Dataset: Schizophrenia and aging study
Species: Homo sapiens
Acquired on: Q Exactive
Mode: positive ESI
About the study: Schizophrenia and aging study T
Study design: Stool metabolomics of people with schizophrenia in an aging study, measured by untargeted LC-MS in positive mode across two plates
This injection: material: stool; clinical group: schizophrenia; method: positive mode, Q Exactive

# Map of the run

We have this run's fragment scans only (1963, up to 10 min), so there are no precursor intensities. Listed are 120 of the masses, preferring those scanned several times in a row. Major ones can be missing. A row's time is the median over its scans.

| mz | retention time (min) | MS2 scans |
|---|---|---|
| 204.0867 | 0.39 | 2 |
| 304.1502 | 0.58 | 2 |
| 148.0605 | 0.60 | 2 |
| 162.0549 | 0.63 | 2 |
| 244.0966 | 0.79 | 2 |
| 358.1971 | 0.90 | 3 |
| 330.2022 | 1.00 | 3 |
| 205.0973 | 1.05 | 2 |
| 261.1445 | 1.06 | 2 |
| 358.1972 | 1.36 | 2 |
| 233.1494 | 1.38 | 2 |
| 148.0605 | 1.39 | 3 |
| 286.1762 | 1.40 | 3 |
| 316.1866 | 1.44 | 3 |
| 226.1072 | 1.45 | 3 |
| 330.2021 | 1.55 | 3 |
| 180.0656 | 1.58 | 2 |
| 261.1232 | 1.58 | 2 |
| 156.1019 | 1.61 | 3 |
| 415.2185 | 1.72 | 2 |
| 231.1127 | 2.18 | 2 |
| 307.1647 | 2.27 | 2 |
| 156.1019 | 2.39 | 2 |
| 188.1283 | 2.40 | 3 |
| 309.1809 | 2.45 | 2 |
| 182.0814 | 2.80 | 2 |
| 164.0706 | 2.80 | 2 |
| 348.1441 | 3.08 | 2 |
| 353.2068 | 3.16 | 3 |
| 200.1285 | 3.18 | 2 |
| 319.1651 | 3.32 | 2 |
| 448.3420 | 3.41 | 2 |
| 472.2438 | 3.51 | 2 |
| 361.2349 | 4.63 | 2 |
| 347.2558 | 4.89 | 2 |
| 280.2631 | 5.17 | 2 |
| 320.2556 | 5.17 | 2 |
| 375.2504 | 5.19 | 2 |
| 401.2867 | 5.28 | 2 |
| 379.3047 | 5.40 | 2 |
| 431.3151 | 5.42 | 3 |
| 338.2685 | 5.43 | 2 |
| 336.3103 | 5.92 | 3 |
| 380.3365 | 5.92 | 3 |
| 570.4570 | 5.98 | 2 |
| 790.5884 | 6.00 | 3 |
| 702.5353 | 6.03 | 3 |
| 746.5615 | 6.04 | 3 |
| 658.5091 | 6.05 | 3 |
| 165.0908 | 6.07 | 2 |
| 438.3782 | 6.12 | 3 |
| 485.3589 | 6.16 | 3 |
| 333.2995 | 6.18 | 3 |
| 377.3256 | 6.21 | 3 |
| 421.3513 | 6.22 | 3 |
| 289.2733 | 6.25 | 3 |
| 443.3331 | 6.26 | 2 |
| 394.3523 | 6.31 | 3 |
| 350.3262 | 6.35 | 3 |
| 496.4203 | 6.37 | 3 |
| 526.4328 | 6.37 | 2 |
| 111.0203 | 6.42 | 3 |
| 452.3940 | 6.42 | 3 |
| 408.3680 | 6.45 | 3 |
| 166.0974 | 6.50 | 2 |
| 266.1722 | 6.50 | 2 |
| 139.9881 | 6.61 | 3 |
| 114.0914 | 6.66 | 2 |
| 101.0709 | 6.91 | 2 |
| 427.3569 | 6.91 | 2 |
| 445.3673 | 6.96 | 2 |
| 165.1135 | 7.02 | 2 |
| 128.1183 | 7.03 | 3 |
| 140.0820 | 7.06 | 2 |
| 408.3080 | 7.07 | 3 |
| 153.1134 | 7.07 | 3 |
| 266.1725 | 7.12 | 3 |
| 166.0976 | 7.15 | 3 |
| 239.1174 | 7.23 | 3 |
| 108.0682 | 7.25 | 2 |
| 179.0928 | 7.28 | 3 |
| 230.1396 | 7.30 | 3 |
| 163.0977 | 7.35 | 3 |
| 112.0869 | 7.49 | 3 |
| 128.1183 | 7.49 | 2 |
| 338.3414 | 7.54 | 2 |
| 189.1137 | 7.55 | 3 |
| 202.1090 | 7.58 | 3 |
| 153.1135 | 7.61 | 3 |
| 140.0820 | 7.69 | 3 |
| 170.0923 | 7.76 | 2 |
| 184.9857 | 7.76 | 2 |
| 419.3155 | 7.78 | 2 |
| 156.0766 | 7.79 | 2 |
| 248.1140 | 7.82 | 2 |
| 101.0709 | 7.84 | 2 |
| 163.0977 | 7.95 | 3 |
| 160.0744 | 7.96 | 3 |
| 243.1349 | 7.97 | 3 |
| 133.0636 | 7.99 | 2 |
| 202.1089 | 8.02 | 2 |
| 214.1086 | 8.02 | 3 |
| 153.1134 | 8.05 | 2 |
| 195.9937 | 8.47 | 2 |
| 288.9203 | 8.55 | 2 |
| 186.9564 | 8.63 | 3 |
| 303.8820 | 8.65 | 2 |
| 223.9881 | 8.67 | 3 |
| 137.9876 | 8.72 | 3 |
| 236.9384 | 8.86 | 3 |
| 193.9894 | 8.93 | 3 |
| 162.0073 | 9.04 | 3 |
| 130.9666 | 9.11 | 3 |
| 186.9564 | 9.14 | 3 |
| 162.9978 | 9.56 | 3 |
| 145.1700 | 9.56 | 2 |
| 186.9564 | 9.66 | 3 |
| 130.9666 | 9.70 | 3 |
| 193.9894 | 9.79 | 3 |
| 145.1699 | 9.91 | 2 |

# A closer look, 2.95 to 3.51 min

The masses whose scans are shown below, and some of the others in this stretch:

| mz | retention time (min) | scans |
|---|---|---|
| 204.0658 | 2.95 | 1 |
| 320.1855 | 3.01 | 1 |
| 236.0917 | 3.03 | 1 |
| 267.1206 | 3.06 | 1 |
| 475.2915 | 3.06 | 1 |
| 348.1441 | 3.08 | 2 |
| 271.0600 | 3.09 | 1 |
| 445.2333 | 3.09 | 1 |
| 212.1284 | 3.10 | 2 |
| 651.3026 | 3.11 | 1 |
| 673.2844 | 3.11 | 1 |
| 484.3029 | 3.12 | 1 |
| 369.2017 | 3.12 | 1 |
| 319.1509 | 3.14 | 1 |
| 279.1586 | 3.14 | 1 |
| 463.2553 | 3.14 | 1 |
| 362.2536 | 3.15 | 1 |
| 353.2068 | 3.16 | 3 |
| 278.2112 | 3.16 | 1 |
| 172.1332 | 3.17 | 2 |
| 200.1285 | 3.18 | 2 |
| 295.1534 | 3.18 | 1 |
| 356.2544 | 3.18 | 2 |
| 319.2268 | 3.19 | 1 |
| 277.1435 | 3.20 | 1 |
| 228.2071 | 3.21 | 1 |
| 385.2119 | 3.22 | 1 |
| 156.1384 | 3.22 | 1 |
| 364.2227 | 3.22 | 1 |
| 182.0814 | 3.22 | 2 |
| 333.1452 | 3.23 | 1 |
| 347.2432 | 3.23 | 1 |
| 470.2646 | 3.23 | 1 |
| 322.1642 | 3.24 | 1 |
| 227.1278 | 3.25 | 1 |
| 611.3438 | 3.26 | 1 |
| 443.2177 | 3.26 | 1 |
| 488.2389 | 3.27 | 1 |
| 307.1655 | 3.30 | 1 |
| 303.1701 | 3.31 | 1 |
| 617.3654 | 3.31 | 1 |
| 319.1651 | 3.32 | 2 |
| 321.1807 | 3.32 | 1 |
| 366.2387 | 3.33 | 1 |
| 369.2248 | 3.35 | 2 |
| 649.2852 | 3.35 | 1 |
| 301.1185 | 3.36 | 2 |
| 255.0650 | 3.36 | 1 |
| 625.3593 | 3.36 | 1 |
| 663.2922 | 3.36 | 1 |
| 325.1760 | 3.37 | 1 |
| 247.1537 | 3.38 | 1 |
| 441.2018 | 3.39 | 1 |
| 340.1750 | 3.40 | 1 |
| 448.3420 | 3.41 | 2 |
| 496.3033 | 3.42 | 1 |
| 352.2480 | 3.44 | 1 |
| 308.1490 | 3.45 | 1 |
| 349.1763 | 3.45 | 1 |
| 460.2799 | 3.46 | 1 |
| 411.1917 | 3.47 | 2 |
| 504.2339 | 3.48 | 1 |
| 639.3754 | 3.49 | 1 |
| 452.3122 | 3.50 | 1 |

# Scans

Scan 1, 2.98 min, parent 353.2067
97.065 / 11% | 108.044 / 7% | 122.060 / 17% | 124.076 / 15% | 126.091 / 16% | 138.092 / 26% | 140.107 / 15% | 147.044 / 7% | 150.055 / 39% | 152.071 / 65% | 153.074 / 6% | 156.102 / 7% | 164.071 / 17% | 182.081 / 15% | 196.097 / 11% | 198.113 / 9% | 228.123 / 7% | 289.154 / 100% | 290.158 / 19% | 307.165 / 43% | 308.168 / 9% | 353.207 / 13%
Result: Ion formula probably C18H29N2O5+.
Annotated peaks:
  97.065: C6H9O+
  108.044: C6H6NO+
  122.060: C7H8NO+
  124.076: C7H10NO+
  126.091: C7H12NO+
  138.092: C8H12NO+
  140.107: C8H14NO+
  147.044: C9H7O2+
  150.055: C8H8NO2+
  152.071: C8H10NO2+
  156.102: C8H14NO2+
  164.071: C9H10NO2+
  182.081: C9H12NO3+
  196.097: C10H14NO3+
  198.113: C10H16NO3+
  228.123: C11H18NO4+
  289.154: C16H21N2O3+
  307.165: C16H23N2O4+ (loss of C2H6O)
  353.207: C18H29N2O5+ (precursor)

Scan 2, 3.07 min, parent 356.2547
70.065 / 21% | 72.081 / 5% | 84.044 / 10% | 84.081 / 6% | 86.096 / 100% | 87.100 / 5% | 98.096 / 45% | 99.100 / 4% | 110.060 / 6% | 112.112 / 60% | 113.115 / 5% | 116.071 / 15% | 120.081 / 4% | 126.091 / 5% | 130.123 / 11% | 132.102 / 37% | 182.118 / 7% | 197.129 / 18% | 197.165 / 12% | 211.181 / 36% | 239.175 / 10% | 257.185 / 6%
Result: Ion formula probably C18H34N3O4+.
Annotated peaks:
  70.065: C4H8N+
  72.081: C4H10N+
  84.044: C4H6NO+
  84.081: C5H10N+
  86.096: C5H12N+
  98.096: C6H12N+
  110.060: C6H8NO+
  112.112: C7H14N+
  116.071: C5H10NO2+
  120.081: C8H10N+
  126.091: C7H12NO+
  130.123: C7H16NO+
  132.102: C6H14NO2+
  182.118: C10H16NO2+
  197.129: C10H17N2O2+
  197.165: C11H21N2O+
  211.181: C12H23N2O+
  239.175: C13H23N2O2+
  257.185: C13H25N2O3+ (loss of C5H9NO)

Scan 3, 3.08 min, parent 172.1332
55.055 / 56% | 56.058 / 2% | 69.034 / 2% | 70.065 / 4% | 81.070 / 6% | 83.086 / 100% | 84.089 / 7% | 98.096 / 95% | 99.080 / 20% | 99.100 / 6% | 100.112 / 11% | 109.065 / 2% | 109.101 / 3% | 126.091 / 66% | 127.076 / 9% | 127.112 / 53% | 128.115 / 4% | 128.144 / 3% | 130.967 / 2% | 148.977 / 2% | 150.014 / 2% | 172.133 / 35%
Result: C9H18NO2+; most likely C9H17NO2 as [M+H]+. No structure assigned.
Annotated peaks:
  55.055: C4H7+
  70.065: C4H8N+
  81.070: C6H9+ (loss of C3H9NO2)
  83.086: C6H11+ (loss of C3H7NO2)
  98.096: C6H12N+ (loss of C3H6O2)
  99.080: C6H11O+ (loss of C3H7NO)
  100.112: C6H14N+ (loss of C3H4O2)
  126.091: C7H12NO+ (loss of C2H6O)
  127.076: C7H11O2+ (loss of C2H7N)
  127.112: C8H15O+ (loss of CH3NO)
  172.133: C9H18NO2+ (precursor)

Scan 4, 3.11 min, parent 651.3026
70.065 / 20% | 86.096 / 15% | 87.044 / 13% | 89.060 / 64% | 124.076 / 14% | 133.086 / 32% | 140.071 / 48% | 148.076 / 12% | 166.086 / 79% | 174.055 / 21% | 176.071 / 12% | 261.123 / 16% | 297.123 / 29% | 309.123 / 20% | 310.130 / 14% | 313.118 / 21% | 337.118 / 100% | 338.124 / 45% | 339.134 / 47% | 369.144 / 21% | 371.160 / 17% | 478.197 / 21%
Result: C34H43N4O9+; most likely C34H42N4O9 as [M+H]+. No structure assigned.
Annotated peaks:
  70.065: C4H8N+
  86.096: C5H12N+
  87.044: C4H7O2+
  124.076: C7H10NO+
  140.071: C7H10NO2+
  148.076: C9H10NO+
  166.086: C9H12NO2+
  174.055: C10H8NO2+
  176.071: C10H10NO2+
  261.123: C14H17N2O3+
  297.123: C17H17N2O3+
  309.123: C18H17N2O3+
  310.130: C18H18N2O3+•
  313.118: C17H17N2O4+
  337.118: C19H17N2O4+
  339.134: C19H19N2O4+
  369.144: C20H21N2O5+
  371.160: C20H23N2O5+
  478.197: C26H28N3O6+

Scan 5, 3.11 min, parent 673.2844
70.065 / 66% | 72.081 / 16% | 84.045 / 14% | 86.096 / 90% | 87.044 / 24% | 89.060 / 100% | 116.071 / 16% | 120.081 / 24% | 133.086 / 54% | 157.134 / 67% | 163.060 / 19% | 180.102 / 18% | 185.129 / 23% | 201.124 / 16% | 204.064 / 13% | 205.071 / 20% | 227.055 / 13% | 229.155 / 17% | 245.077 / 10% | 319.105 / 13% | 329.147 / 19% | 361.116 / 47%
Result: Elutes with scan 4, and together they fit one molecule, C34H42N4O9, as [M+H]+ there and [M+Na]+ here. That would make the ion C34H42N4NaO9+.
Annotated peaks:
  70.065: C4H8N+
  72.081: C4H10N+
  84.045: C4H6NO+
  86.096: C5H12N+
  87.044: C4H7O2+
  116.071: C5H10NO2+
  120.081: C8H10N+
  157.134: C8H17N2O+
  163.060: C6H11O5+
  180.102: C10H14NO2+
  185.129: C9H17N2O2+
  201.124: C9H17N2O3+
  204.064: C9H11NNaO3+
  205.071: C8H13O6+
  229.155: C11H21N2O3+
  245.077: C9H13N2O6+
  319.105: C17H16N2NaO3+
  329.147: C16H22N2NaO4+
  361.116: C19H18N2NaO4+

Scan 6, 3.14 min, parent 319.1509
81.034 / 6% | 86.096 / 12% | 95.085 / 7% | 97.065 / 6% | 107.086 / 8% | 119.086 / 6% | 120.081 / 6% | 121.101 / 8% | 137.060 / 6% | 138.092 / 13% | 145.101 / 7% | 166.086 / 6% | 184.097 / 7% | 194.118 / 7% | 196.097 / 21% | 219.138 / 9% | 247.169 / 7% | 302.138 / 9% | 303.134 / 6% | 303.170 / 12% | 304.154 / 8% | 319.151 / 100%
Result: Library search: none. No formula scored well. By mass alone: 166.086 C9H12NO2+, 145.101 C11H13+, 138.092 C8H12NO+, 137.060 C8H9O2+, 121.101 C9H13+, 120.081 C8H10N+, 119.086 C9H11+, 107.086 C8H11+, 97.065 C6H9O+, 95.085 C7H11+, 86.096 C5H12N+, 81.034 C5H5O+.

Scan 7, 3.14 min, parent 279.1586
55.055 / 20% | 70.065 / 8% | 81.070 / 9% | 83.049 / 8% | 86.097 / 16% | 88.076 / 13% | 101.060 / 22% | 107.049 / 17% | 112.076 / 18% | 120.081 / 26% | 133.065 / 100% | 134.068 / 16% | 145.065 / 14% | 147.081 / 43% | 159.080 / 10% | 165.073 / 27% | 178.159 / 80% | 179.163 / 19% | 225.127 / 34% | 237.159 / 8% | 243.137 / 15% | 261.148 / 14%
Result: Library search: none. Ranked ion formulas (unconfirmed): C10H24N4O3P+ 0.18. Precursor loses H2O to 261.148, 2 H2O to 243.137, 3 H2O to 225.127. By mass alone: 120.081 C8H10N+, 112.076 C6H10NO+, 107.049 C7H7O+, 101.060 C5H9O2+, 88.076 C4H10NO+, 86.097 C5H12N+, 83.049 C5H7O+, 81.070 C6H9+, 70.065 C4H8N+, 55.055 C4H7+.

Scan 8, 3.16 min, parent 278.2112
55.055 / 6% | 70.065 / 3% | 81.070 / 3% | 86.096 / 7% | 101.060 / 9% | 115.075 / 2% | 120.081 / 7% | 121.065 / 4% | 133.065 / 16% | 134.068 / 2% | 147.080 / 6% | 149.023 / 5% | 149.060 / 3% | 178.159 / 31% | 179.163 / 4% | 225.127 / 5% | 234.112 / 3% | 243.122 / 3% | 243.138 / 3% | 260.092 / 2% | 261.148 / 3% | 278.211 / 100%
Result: Ion formula C17H28NO2+; adduct and structure open.
Annotated peaks:
  55.055: C4H7+
  70.065: C4H8N+
  81.070: C6H9+
  86.096: C5H12N+
  101.060: C5H9O2+
  115.075: C6H11O2+
  120.081: C8H10N+
  121.065: C8H9O+
  133.065: C9H9O+
  147.080: C10H11O+
  149.060: C9H9O2+
  178.159: C12H20N+
  278.211: C17H28NO2+ (precursor)

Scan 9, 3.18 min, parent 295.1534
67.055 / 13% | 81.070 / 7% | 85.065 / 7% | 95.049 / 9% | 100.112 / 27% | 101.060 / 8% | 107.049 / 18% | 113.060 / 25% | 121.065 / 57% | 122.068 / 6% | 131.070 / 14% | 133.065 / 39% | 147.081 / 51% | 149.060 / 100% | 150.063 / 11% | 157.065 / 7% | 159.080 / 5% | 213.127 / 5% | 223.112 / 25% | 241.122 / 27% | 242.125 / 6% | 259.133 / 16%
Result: Ion formula C16H23O5+; adduct and structure open.
Annotated peaks:
  67.055: C5H7+
  81.070: C6H9+
  85.065: C5H9O+
  95.049: C6H7O+
  101.060: C5H9O2+
  107.049: C7H7O+
  113.060: C6H9O2+
  121.065: C8H9O+
  131.070: C6H11O3+
  133.065: C9H9O+
  147.081: C10H11O+
  149.060: C9H9O2+
  157.065: C11H9O+
  159.080: C11H11O+
  213.127: C15H17O+
  223.112: C16H15O+
  241.122: C16H17O2+ (loss of 3 H2O)
  259.133: C16H19O3+ (loss of 2 H2O)

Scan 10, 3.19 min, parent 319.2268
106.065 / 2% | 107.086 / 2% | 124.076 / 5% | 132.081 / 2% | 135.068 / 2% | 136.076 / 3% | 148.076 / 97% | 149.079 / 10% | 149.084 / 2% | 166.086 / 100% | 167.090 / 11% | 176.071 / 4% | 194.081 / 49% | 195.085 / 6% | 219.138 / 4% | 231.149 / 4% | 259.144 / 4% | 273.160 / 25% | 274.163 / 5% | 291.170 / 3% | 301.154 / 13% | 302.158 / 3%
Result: Ion formula probably C20H31O3+. The call may need more than this one scan. Some main peaks are unassigned, so the spectrum may be mixed.

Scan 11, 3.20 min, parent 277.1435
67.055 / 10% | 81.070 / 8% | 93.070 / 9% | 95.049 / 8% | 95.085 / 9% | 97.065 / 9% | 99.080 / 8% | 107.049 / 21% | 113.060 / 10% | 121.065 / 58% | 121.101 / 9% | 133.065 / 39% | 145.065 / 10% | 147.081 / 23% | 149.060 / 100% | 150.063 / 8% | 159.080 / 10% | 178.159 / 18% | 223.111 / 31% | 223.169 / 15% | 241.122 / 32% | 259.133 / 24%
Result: Ion formula C16H21O4+; adduct and structure open.
Annotated peaks:
  67.055: C5H7+
  81.070: C6H9+
  93.070: C7H9+
  95.049: C6H7O+
  95.085: C7H11+
  97.065: C6H9O+
  99.080: C6H11O+
  107.049: C7H7O+
  113.060: C6H9O2+
  121.065: C8H9O+
  121.101: C9H13+
  133.065: C9H9O+
  145.065: C10H9O+
  147.081: C10H11O+
  149.060: C9H9O2+
  159.080: C11H11O+
  223.111: C16H15O+ (loss of 3 H2O)
  241.122: C16H17O2+ (loss of 2 H2O)
  259.133: C16H19O3+ (loss of H2O)

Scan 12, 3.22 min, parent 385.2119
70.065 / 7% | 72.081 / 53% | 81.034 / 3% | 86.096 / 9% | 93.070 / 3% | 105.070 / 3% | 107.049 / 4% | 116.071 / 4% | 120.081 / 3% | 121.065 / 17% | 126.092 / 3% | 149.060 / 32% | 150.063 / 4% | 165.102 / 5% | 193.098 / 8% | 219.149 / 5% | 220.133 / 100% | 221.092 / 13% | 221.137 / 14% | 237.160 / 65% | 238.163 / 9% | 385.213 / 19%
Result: Ion formula C22H29N2O4+; adduct and structure open.
Annotated peaks:
  70.065: C4H8N+
  72.081: C4H10N+
  86.096: C5H12N+
  107.049: C7H7O+
  116.071: C5H10NO2+
  121.065: C8H9O+
  149.060: C9H9O2+
  165.102: C9H13N2O+
  193.098: C10H13N2O2+
  219.149: C13H19N2O+
  220.133: C13H18NO2+
  221.092: C11H13N2O3+
  237.160: C13H21N2O2+
  385.213: C22H29N2O4+ (precursor)

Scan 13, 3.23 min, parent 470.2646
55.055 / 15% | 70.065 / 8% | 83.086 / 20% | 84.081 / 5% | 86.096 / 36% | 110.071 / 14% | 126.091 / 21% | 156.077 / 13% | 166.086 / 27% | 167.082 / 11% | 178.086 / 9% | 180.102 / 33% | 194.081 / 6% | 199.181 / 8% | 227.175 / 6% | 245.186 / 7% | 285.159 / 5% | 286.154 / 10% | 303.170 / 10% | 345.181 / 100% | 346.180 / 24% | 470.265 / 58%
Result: Ion formula C26H36N3O5+; adduct and structure open. May be an in-source fragment.
Annotated peaks:
  55.055: C4H7+
  70.065: C4H8N+
  83.086: C6H11+
  84.081: C5H10N+
  86.096: C5H12N+
  110.071: C5H8N3+
  126.091: C7H12NO+
  156.077: C6H10N3O2+
  166.086: C9H12NO2+
  167.082: C8H11N2O2+
  178.086: C10H12NO2+
  180.102: C10H14NO2+
  194.081: C10H12NO3+
  199.181: C11H23N2O+
  227.175: C12H23N2O2+
  245.186: C12H25N2O3+
  285.159: C17H21N2O2+
  303.170: C17H23N2O3+
  345.181: C19H25N2O4+
  346.180: C23H24NO2+
  470.265: C26H36N3O5+ (precursor)

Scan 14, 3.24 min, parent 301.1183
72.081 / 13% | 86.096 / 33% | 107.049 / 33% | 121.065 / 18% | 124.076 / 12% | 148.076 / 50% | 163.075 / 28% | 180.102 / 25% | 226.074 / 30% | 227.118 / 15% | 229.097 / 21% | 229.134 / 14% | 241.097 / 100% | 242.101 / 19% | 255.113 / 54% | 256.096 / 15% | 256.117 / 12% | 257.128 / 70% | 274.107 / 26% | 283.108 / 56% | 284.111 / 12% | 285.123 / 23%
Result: Ion formula C16H17N2O4+; adduct and structure open.
Annotated peaks:
  72.081: C4H10N+
  107.049: C7H7O+
  121.065: C8H9O+
  124.076: C7H10NO+
  148.076: C9H10NO+
  163.075: C10H11O2+
  180.102: C10H14NO2+
  226.074: C13H10N2O2+•
  227.118: C14H15N2O+ (loss of C2H2O3)
  229.097: C13H13N2O2+ (loss of C3H4O2)
  229.134: C14H17N2O+ (loss of C2O3)
  241.097: C14H13N2O2+ (loss of C2H4O2)
  255.113: C15H15N2O2+ (loss of CH2O2)
  256.096: C15H14NO3+ (loss of CH3NO)
  257.128: C15H17N2O2+ (loss of CO2)
  274.107: C15H16NO4+ (loss of HCN)
  283.108: C16H15N2O3+ (loss of H2O)

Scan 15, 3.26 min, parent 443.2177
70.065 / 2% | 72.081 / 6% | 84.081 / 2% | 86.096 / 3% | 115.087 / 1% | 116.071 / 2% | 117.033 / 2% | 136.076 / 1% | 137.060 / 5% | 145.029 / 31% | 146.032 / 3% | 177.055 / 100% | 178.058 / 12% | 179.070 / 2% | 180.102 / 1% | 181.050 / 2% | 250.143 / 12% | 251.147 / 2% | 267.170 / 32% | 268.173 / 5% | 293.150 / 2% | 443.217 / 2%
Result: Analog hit: Diferuloyl putrescine | COc1cc(C=CC(=O)NCCCCNC(=O)C=Cc2ccc(O)c(OC)c2)ccc1O | [M+H]+ | delta +2.0157 | +H2. So [M+H]+ of C24H30N2O6. Suggests two more hydrogens (a reduced form). Treat the relationship as a lead only.
Annotated peaks:
  115.087: C5H11N2O+
  117.033: C8H5O+
  145.029: C9H5O2+
  177.055: C10H9O3+
  179.070: C10H11O3+
  250.143: C14H20NO3+
  267.170: C14H23N2O3+
  293.150: C15H21N2O4+
  443.217: C24H31N2O6+ (precursor)

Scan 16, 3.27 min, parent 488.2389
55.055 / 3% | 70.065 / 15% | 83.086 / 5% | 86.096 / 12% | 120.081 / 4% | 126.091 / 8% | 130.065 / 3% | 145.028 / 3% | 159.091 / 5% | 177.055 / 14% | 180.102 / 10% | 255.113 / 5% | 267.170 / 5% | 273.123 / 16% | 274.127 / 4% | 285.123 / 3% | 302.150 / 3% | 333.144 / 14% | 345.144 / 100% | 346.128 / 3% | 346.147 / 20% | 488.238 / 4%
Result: Ion formula C25H34N3O7+; adduct and structure open.
Annotated peaks:
  70.065: C4H8N+
  83.086: C6H11+
  86.096: C5H12N+
  126.091: C7H12NO+
  159.091: C10H11N2+
  177.055: C10H9O3+
  180.102: C10H14NO2+
  255.113: C15H15N2O2+
  267.170: C14H23N2O3+
  273.123: C15H17N2O3+
  333.144: C17H21N2O5+
  345.144: C18H21N2O5+
  488.238: C25H34N3O7+ (precursor)

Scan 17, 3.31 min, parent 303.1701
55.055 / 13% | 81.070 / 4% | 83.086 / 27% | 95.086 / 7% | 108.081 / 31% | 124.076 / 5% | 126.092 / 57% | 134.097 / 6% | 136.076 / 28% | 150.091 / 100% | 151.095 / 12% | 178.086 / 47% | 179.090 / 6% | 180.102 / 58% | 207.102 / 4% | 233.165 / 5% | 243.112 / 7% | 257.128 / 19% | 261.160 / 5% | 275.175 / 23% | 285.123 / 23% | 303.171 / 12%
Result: Ion formula C17H23N2O3+; adduct and structure open.
Annotated peaks:
  55.055: C4H7+
  81.070: C6H9+
  83.086: C6H11+
  95.086: C7H11+
  108.081: C7H10N+
  124.076: C7H10NO+
  126.092: C7H12NO+
  134.097: C9H12N+
  136.076: C8H10NO+
  150.091: C9H12NO+
  178.086: C10H12NO2+
  180.102: C10H14NO2+
  207.102: C12H15O3+ (loss of C5H8N2)
  233.165: C14H21N2O+ (loss of C3H2O2)
  243.112: C14H15N2O2+ (loss of C3H8O)
  257.128: C15H17N2O2+ (loss of C2H6O)
  261.160: C15H21N2O2+ (loss of C2H2O)
  275.175: C16H23N2O2+ (loss of CO)
  303.171: C17H23N2O3+ (precursor)

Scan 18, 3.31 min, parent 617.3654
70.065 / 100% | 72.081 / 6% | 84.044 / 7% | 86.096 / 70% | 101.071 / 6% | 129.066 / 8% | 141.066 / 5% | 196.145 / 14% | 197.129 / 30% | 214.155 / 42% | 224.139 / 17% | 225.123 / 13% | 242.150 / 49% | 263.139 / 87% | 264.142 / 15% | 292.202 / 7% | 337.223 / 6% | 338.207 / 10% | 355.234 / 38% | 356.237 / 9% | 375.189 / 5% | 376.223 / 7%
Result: C31H49N6O7+; most likely C31H48N6O7 as [M+H]+. No structure assigned. Likely class: Polypeptides.
Annotated peaks:
  70.065: C4H8N+
  72.081: C4H10N+
  84.044: C4H6NO+
  86.096: C5H12N+
  101.071: C4H9N2O+
  129.066: C5H9N2O2+
  141.066: C6H9N2O2+
  196.145: C10H18N3O+
  197.129: C10H17N2O2+
  214.155: C10H20N3O2+
  224.139: C11H18N3O2+
  225.123: C11H17N2O3+
  242.150: C11H20N3O3+
  263.139: C14H19N2O3+
  292.202: C16H26N3O2+
  338.207: C17H28N3O4+
  355.234: C17H31N4O4+
  375.189: C15H27N4O7+
  376.223: C20H30N3O4+

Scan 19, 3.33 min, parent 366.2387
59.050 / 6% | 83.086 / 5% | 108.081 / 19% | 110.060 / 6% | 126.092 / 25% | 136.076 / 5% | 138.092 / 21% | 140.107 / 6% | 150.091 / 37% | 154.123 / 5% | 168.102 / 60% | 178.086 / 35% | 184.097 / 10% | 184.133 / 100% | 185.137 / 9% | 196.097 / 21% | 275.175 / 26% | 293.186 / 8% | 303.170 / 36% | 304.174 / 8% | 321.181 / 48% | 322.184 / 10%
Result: Ion C19H32N3O4+; neutral C19H31N3O4, RDBE 6; structure open.
Annotated peaks:
  59.050: C3H7O+
  83.086: C6H11+
  108.081: C7H10N+
  110.060: C6H8NO+
  126.092: C7H12NO+
  136.076: C8H10NO+
  138.092: C8H12NO+
  140.107: C8H14NO+
  150.091: C9H12NO+
  154.123: C9H16NO+
  168.102: C9H14NO2+
  178.086: C10H12NO2+
  184.097: C9H14NO3+
  184.133: C10H18NO2+
  196.097: C10H14NO3+
  275.175: C16H23N2O2+ (loss of C3H9NO2)
  293.186: C16H25N2O3+ (loss of C3H7NO)
  303.170: C17H23N2O3+
  321.181: C17H25N2O4+ (loss of C2H7N)

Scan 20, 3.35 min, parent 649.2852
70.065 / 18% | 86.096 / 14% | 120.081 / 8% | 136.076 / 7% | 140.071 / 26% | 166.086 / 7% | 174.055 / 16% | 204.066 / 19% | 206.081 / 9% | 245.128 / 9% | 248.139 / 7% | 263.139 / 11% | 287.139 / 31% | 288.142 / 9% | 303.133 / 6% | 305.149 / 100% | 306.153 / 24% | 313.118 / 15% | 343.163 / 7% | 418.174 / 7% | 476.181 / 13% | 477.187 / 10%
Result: Ion formula probably C34H41N4O9+.
Annotated peaks:
  70.065: C4H8N+
  86.096: C5H12N+
  120.081: C8H10N+
  136.076: C8H10NO+
  140.071: C7H10NO2+
  166.086: C9H12NO2+
  174.055: C10H8NO2+
  204.066: C11H10NO3+
  206.081: C11H12NO3+
  245.128: C14H17N2O2+
  248.139: C13H18N3O2+
  263.139: C14H19N2O3+
  287.139: C16H19N2O3+
  303.133: C16H19N2O4+
  305.149: C16H21N2O4+
  313.118: C17H17N2O4+
  476.181: C26H26N3O6+
  477.187: C23H29N2O9+

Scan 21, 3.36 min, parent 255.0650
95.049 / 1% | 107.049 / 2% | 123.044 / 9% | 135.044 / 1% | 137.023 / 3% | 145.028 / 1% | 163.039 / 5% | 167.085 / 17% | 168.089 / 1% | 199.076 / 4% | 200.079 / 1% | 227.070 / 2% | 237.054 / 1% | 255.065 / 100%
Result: Ion formula C15H11O4+; adduct and structure open.
Annotated peaks:
  107.049: C7H7O+
  123.044: C7H7O2+
  135.044: C8H7O2+
  137.023: C7H5O3+
  163.039: C9H7O3+ (loss of C6H4O)
  167.085: C13H11+ (loss of C2O4)
  199.076: C13H11O2+ (loss of C2O2)
  227.070: C14H11O3+ (loss of CO)
  237.054: C15H9O3+ (loss of H2O)
  255.065: C15H11O4+ (precursor)

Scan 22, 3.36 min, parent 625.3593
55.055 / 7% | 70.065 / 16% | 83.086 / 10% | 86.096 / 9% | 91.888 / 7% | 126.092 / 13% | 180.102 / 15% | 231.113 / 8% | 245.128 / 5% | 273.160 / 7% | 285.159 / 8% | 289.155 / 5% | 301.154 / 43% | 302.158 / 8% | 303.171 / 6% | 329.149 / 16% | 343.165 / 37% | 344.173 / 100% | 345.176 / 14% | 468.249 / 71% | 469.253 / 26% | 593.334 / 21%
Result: C34H49N4O7+; most likely C34H48N4O7 as [M+H]+. No structure assigned.
Annotated peaks:
  55.055: C4H7+
  70.065: C4H8N+
  83.086: C6H11+
  86.096: C5H12N+
  126.092: C7H12NO+
  180.102: C10H14NO2+
  231.113: C13H15N2O2+
  245.128: C14H17N2O2+
  273.160: C16H21N2O2+
  285.159: C17H21N2O2+
  289.155: C16H21N2O3+
  301.154: C17H21N2O3+
  303.171: C17H23N2O3+
  329.149: C18H21N2O4+
  343.165: C19H23N2O4+
  344.173: C19H24N2O4+•
  468.249: C26H34N3O5+
  593.334: C33H45N4O6+ (loss of CH4O)

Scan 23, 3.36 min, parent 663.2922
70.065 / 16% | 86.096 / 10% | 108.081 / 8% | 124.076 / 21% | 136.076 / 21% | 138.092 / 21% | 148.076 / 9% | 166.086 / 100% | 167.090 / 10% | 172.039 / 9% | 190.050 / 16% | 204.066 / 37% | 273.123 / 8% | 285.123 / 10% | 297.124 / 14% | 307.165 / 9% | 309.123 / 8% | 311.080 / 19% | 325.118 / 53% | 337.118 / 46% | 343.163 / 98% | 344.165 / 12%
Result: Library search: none. No formula scored well. By mass alone: 138.092 C8H12NO+, 136.076 C8H10NO+, 124.076 C7H10NO+, 108.081 C7H10N+, 86.096 C5H12N+, 70.065 C4H8N+.

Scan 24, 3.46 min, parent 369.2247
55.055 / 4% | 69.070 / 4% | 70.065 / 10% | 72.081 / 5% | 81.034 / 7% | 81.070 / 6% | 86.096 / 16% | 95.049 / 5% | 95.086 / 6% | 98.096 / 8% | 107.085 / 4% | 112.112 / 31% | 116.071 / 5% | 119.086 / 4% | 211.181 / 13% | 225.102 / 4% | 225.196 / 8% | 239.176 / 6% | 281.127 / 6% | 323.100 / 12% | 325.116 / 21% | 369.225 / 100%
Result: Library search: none. No formula scored well. By mass alone: 119.086 C9H11+, 116.071 C5H10NO2+, 112.112 C7H14N+, 107.085 C8H11+, 98.096 C6H12N+, 95.086 C7H11+, 95.049 C6H7O+, 86.096 C5H12N+, 81.070 C6H9+, 81.034 C5H5O+, 72.081 C4H10N+, 70.065 C4H8N+, 69.070 C5H9+, 55.055 C4H7+.

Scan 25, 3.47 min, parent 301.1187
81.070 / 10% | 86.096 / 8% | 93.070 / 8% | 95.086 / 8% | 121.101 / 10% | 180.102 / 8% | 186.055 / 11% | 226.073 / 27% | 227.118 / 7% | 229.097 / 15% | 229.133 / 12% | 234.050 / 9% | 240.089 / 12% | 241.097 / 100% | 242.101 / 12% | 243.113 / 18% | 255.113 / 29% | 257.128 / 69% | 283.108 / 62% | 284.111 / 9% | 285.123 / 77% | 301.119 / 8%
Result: C16H17N2O4+; most likely C16H16N2O4 as [M+H]+. No structure assigned.
Annotated peaks:
  81.070: C6H9+
  93.070: C7H9+
  95.086: C7H11+
  121.101: C9H13+
  180.102: C10H14NO2+
  186.055: C11H8NO2+
  226.073: C13H10N2O2+•
  227.118: C14H15N2O+ (loss of C2H2O3)
  229.097: C13H13N2O2+ (loss of C3H4O2)
  229.133: C14H17N2O+ (loss of C2O3)
  240.089: C14H12N2O2+•
  241.097: C14H13N2O2+ (loss of C2H4O2)
  243.113: C14H15N2O2+ (loss of C2H2O2)
  255.113: C15H15N2O2+ (loss of CH2O2)
  257.128: C15H17N2O2+ (loss of CO2)
  283.108: C16H15N2O3+ (loss of H2O)
  301.119: C16H17N2O4+ (precursor)
Ranked candidates for C16H16N2O4 [M+H]+:
  C=CC1=C(C)C(=O)NC1=CC1=C(C)C(=CCC(=O)O)C(=O)N1 (in silico) 7%
  C=CC1=C(C)C(=CC2=C(C)C(=CCC(=O)O)C(=O)N2)NC1=O (in silico) 7%
  other 86%

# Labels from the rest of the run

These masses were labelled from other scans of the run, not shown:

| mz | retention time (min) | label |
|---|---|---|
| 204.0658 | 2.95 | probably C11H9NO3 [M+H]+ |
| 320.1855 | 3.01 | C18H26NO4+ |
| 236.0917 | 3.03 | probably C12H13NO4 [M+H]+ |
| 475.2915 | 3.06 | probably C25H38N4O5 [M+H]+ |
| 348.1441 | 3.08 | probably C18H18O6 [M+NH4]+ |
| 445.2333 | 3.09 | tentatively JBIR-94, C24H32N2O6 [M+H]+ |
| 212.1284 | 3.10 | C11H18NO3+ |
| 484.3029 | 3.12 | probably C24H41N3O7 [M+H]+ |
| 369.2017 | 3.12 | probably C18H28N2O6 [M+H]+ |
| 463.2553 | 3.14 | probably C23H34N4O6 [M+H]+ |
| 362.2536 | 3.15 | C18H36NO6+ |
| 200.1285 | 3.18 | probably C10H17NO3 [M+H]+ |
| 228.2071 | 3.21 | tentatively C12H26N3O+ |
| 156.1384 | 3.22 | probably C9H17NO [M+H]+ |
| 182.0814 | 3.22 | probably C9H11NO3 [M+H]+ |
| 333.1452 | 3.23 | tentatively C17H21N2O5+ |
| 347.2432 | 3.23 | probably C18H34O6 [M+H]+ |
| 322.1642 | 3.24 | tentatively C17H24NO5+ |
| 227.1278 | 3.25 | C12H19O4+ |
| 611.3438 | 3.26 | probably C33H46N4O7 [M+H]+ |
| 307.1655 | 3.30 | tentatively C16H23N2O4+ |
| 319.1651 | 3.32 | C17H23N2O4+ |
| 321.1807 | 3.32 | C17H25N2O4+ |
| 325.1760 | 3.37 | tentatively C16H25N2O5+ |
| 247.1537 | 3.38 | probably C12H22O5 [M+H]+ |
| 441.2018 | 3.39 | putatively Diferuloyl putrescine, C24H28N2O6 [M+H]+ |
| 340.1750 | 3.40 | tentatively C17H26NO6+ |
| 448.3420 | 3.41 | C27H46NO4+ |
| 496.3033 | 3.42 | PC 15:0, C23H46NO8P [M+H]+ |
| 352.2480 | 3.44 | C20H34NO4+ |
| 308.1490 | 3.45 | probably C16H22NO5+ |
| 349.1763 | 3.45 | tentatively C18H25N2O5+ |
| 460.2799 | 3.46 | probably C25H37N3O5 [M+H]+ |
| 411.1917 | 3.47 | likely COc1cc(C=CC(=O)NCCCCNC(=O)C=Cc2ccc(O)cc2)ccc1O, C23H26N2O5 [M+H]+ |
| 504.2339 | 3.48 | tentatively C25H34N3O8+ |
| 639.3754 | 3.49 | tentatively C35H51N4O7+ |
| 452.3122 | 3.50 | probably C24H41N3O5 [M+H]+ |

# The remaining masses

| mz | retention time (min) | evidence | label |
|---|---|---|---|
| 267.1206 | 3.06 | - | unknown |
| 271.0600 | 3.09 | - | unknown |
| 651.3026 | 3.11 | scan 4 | probably C34H42N4O9 [M+H]+ |
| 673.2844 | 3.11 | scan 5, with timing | probably [M+Na]+ of the molecule that gives 651.3026 (C34H42N4O9) |
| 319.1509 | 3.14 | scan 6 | unknown |
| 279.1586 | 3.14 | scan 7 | unknown |
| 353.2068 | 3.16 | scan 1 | tentatively C18H29N2O5+ |
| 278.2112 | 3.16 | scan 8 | C17H28NO2+ |
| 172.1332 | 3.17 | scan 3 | probably C9H17NO2 [M+H]+ |
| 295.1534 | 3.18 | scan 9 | C16H23O5+ |
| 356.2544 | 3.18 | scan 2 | tentatively C18H34N3O4+ |
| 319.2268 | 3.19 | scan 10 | tentatively C20H31O3+ (the spectrum may be mixed) |
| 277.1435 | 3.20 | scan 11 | C16H21O4+ |
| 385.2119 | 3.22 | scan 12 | C22H29N2O4+ |
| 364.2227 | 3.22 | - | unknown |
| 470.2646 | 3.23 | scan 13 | probably C26H36N3O5+ |
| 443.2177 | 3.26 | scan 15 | probably C24H30N2O6 [M+H]+ |
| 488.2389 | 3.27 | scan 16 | C25H34N3O7+ |
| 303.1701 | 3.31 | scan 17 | C17H23N2O3+ |
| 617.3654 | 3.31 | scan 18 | probably C31H48N6O7 [M+H]+ |
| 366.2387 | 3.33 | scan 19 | C19H32N3O4+ |
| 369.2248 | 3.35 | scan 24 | unknown |
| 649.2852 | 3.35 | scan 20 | tentatively C34H41N4O9+ |
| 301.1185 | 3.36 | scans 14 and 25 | probably C16H16N2O4 [M+H]+ |
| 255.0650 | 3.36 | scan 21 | C15H11O4+ |
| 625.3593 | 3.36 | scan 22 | probably C34H48N4O7 [M+H]+ |
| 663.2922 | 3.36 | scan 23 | unknown |

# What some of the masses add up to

- At 3.11 min, 2 masses probably come from one molecule, C34H42N4O9: 651.3026 [M+H]+ and 673.2844 [M+Na]+.